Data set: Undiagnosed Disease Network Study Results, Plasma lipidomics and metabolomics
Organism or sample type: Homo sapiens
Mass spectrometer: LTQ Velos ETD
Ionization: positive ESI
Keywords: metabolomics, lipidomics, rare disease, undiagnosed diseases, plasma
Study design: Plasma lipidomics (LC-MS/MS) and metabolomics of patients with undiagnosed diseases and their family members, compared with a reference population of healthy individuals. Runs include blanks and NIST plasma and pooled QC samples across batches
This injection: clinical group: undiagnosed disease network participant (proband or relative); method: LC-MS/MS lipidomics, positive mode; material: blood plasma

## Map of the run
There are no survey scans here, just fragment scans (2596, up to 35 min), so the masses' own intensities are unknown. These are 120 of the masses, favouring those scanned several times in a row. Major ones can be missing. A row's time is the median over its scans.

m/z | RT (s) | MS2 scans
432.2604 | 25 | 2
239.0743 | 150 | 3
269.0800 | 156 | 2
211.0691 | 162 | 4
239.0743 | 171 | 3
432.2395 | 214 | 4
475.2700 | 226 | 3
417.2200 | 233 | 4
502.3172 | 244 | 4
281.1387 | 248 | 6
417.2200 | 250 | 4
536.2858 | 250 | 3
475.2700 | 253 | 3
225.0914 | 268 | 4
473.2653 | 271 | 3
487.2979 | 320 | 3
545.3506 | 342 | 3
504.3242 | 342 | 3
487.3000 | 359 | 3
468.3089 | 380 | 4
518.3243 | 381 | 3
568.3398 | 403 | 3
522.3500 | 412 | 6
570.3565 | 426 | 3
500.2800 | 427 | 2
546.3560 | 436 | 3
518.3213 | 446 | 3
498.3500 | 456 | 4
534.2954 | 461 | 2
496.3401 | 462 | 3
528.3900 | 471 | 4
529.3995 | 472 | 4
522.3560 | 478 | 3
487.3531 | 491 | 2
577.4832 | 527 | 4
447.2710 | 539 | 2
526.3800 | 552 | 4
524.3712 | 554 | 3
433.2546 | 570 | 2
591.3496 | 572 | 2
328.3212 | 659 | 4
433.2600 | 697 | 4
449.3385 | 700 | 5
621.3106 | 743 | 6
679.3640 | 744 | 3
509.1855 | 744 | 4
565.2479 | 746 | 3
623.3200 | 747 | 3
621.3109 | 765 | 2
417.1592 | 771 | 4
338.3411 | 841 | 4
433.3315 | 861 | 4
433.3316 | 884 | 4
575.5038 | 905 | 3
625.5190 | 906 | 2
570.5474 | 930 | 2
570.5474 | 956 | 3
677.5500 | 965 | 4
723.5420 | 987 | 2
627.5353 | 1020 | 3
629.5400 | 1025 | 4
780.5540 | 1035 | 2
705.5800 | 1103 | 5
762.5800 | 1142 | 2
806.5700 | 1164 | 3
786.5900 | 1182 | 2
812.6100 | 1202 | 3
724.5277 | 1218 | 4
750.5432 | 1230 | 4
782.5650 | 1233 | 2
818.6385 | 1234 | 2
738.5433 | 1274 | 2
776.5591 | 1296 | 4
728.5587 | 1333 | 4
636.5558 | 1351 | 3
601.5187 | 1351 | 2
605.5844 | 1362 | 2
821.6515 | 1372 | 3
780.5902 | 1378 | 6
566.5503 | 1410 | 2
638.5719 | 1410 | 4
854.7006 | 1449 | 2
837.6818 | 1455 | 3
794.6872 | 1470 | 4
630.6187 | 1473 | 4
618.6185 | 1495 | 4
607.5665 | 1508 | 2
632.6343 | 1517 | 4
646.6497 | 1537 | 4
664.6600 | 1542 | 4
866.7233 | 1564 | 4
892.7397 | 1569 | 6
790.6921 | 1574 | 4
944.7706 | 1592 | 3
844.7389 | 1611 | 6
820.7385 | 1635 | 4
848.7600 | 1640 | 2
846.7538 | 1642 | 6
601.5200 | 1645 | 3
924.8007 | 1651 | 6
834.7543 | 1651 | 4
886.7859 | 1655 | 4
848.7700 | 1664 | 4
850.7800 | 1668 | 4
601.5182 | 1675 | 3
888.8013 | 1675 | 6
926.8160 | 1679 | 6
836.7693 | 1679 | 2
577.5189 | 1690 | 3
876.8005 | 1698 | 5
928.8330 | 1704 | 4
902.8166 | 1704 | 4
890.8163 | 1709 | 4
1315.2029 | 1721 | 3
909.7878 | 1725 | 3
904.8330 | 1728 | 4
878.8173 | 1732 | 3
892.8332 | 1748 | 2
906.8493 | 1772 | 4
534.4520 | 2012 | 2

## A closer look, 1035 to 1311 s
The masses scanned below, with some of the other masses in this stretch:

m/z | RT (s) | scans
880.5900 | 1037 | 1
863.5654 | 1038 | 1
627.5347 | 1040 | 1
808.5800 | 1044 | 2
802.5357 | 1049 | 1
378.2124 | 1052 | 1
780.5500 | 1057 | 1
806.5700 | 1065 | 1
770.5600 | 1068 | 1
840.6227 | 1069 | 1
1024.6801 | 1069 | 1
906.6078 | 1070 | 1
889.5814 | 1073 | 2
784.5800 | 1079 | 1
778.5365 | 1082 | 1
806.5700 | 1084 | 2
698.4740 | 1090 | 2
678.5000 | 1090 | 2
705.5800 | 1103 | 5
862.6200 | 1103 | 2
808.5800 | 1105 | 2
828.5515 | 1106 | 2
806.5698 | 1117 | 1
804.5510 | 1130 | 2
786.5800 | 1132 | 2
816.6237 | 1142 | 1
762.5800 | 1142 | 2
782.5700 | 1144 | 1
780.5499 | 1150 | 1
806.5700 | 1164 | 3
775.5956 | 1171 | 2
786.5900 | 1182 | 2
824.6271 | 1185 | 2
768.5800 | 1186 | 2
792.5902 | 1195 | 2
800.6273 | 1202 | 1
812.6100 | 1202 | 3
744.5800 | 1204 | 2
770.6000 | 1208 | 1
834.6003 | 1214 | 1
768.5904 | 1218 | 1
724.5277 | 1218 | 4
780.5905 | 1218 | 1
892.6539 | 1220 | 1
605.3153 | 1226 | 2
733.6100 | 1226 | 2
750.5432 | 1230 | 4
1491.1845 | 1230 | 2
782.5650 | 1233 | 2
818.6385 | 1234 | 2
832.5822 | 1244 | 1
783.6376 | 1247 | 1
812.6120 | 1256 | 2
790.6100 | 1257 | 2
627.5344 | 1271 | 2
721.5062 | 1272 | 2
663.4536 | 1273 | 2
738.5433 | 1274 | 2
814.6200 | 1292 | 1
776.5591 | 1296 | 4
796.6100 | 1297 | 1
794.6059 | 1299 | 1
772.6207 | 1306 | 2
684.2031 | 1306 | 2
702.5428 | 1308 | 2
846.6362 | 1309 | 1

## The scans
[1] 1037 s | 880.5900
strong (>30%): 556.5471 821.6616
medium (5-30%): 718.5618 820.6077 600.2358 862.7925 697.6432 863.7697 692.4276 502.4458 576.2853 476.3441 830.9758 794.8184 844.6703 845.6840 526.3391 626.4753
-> Best ion formula, uncertain: C45H87NO13P+.
Peak formulas, by exact mass:
718.5618 = C43H76NO7+
626.4753 = C32H69NO8P+
556.5471 = C38H70NO+
526.3391 = C28H48NO8+
502.4458 = C29H60NO5+

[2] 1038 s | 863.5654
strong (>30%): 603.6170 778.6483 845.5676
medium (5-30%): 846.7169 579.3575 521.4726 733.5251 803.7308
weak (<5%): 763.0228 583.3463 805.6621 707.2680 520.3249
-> Best ion formula, uncertain: C45H84O13P+. A better scan would help confirm this. Much of the strong signal is not assigned to this ion.

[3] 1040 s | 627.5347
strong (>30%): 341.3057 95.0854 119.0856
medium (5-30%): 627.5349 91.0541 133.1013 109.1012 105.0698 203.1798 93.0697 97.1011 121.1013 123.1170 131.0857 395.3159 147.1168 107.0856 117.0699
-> Best ion formula, uncertain: C41H71O4+.
Peak formulas, by exact mass:
627.5349 = C41H71O4+ precursor
395.3159 = C24H43O4+
341.3057 = C21H41O3+
203.1798 = C15H23+
147.1168 = C11H15+
133.1013 = C10H13+
131.0857 = C10H11+
123.1170 = C9H15+
121.1013 = C9H13+
119.0856 = C9H11+
117.0699 = C9H9+
109.1012 = C8H13+
107.0856 = C8H11+
105.0698 = C8H9+
97.1011 = C7H13+
95.0854 = C7H11+
93.0697 = C7H9+
91.0541 = C7H7+

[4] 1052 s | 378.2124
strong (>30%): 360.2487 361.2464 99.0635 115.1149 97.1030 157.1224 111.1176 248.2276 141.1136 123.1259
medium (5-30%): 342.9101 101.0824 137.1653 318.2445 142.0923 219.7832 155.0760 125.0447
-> Low-mass fragments fit 157.1224 C9H17O2+, 141.1136 C6H13N4+, 111.1176 C8H15+.

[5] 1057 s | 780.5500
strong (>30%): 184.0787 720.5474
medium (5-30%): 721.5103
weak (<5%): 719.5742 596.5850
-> Best ion formula, uncertain: C44H79NO8P+. Much of the strong signal is not assigned to this ion.

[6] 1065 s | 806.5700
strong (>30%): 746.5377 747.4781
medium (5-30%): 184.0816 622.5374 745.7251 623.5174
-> Best ion formula, uncertain: C46H81NO8P+. A better scan would help confirm this. Much of the strong signal is not assigned to this ion.

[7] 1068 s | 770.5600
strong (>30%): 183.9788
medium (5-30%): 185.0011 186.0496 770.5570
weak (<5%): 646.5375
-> Best ion formula, uncertain: C43H79NO8P+.

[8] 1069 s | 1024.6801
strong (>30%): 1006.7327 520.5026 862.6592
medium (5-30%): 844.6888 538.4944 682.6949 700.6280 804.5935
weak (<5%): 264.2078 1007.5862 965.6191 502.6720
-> Best ion formula, uncertain: C52H98NO18+. A better scan would help confirm this. Much of the strong signal is not assigned to this ion.

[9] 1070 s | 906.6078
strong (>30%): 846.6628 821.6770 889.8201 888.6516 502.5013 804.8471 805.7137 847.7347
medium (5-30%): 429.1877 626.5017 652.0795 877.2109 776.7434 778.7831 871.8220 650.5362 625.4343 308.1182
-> Best ion formula, uncertain: C47H89NO13P+. This ion alone may not settle the call. Much of the strong signal is not assigned to this ion.

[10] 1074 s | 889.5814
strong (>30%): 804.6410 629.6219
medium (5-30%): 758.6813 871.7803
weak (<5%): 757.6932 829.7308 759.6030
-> Best ion formula, uncertain: C47H86O13P+. A better scan would help confirm this. Much of the strong signal is not assigned to this ion.

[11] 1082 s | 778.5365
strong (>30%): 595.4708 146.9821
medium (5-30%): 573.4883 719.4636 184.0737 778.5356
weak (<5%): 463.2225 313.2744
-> Best ion formula, uncertain: C42H78NNaO8P+.
Peak formulas, by exact mass:
778.5356 = C42H78NNaO8P+ precursor
719.4636 = C39H69NaO8P+ (C3H9N lost)
463.2225 = C23H37NaO6P+
146.9821 = C2H5NaO4P+

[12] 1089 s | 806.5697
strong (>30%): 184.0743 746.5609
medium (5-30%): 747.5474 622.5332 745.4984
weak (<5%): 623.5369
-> phosphatidylcholine; PC 38:6; C46H80NO8P; [M+H]+.
Peak formulas, by exact mass:
746.5609 = C45H79O6P+•
184.0743 = C5H15NO4P+

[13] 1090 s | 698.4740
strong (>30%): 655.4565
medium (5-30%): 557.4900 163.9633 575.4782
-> Ion formula C36H70NNaO8P+; adduct and structure open. A better scan would help confirm this.

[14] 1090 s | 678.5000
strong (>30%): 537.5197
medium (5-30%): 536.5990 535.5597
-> Likely inorganic or metal-containing ion.

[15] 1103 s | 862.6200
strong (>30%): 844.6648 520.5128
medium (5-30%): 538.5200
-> Best ion formula, uncertain: C46H88NO13+. A better scan would help confirm this. Much of the strong signal is not assigned to this ion.

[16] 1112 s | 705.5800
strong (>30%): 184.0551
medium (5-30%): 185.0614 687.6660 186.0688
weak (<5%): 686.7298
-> Best ion formula, uncertain: C40H82O7P+. A better scan would help confirm this. Much of the strong signal is not assigned to this ion.

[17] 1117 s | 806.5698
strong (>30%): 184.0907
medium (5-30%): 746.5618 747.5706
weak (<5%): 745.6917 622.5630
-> Best ion formula, uncertain: C46H81NO8P+. A better scan would help confirm this. Much of the strong signal is not assigned to this ion.

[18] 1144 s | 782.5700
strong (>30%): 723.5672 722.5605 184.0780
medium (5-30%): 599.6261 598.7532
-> Best ion formula, uncertain: C44H81NO8P+.
Peak formulas, by exact mass:
723.5672 = C43H80O6P+ (CHNO2 lost)

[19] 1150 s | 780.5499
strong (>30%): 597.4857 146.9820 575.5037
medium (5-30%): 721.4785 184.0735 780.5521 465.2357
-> Likely formula C42H80NO8P ([M+Na]+, ion C42H80NNaO8P+).
Peak formulas, by exact mass:
780.5521 = C42H80NNaO8P+ precursor
721.4785 = C39H71NaO8P+ (C3H9N lost)
465.2357 = C23H39NaO6P+
146.9820 = C2H5NaO4P+

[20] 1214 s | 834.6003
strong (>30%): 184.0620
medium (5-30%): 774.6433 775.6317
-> Ion formula C48H85NO8P+; adduct and structure open. A better scan would help confirm this.

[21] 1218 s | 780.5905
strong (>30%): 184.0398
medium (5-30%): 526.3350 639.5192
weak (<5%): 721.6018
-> Likely formula C45H84NO8P ([M+H-H2O]+, ion C45H83NO7P+).
Peak formulas, by exact mass:
184.0398 = C11H6NO2+

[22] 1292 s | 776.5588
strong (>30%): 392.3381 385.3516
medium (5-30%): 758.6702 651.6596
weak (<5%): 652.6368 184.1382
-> Best ion formula, uncertain: C45H79NO7P+.

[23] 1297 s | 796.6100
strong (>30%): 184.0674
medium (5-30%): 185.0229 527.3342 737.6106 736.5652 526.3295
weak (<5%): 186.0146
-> Best ion formula, uncertain: C46H85NO7P+. What was isolated is the M+2 isotope of that ion.

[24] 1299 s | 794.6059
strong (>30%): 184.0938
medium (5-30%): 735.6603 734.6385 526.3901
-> Best ion formula, uncertain: C46H85NO7P+.

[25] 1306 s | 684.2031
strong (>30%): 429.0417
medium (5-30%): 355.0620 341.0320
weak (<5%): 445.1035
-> Likely siloxane background ion. A better scan would help confirm this.

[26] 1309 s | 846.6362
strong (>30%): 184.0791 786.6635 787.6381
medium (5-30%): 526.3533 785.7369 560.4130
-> Best ion formula, uncertain: C50H89NO7P+.

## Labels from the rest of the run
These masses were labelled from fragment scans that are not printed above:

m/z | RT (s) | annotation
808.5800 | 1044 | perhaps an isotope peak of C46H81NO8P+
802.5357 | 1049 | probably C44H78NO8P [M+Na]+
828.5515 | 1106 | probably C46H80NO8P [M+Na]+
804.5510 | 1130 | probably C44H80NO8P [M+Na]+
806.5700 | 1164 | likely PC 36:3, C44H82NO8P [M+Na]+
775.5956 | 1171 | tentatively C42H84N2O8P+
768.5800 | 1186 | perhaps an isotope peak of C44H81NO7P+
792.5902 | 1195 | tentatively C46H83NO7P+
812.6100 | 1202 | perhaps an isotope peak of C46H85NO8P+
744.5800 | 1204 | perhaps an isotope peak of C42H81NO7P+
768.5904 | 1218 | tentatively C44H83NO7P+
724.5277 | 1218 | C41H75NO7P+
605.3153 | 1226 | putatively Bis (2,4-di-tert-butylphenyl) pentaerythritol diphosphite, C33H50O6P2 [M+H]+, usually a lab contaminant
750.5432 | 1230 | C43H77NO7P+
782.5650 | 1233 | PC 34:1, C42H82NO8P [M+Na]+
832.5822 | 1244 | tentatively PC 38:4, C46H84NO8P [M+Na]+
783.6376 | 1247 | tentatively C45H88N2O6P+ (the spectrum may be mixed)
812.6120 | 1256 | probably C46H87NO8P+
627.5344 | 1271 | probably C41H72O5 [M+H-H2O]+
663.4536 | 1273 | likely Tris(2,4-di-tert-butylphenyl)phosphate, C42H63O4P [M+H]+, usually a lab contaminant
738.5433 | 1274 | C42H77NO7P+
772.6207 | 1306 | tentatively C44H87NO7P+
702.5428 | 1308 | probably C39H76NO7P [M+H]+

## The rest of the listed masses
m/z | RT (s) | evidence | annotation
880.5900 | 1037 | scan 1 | tentatively C45H87NO13P+
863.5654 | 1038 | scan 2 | tentatively C45H84O13P+ (the spectrum may be mixed)
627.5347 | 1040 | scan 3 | tentatively C41H71O4+
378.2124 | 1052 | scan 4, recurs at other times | unlabelled (perhaps background, or a peak's tail)
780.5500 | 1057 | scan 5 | tentatively C44H79NO8P+ (the spectrum may be mixed)
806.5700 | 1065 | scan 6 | tentatively C46H81NO8P+ (the spectrum may be mixed)
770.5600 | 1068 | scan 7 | perhaps an isotope peak of C43H79NO8P+
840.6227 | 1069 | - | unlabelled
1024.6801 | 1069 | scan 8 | tentatively C52H98NO18+ (the spectrum may be mixed)
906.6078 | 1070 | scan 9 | tentatively C47H89NO13P+ (the spectrum may be mixed)
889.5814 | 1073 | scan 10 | tentatively C47H86O13P+ (the spectrum may be mixed)
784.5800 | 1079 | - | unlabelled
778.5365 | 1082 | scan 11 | tentatively C42H78NNaO8P+
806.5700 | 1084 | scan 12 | PC 38:6, C46H80NO8P [M+H]+
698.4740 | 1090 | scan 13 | probably C36H70NNaO8P+
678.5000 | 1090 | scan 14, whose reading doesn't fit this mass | unlabelled
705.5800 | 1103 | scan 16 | tentatively C40H82O7P+ (the spectrum may be mixed)
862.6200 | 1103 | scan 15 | tentatively C46H88NO13+ (the spectrum may be mixed)
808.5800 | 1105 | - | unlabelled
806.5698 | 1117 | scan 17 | tentatively C46H81NO8P+ (the spectrum may be mixed)
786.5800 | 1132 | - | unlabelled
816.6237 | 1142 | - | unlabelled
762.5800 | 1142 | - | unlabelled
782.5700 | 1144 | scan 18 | tentatively C44H81NO8P+
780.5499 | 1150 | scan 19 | probably C42H80NO8P [M+Na]+
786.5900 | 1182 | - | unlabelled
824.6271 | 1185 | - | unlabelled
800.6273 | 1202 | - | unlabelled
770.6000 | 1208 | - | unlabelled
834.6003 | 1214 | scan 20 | probably C48H85NO8P+
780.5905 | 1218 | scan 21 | probably C45H84NO8P [M+H-H2O]+
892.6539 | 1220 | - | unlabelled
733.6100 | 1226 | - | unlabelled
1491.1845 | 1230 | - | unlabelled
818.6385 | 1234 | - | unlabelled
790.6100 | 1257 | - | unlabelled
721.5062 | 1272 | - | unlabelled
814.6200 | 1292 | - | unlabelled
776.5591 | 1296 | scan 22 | tentatively C45H79NO7P+
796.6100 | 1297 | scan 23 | perhaps an isotope peak of C46H85NO7P+
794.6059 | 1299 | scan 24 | tentatively C46H85NO7P+
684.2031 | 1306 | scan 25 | probably a siloxane background ion
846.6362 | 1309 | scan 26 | tentatively C50H89NO7P+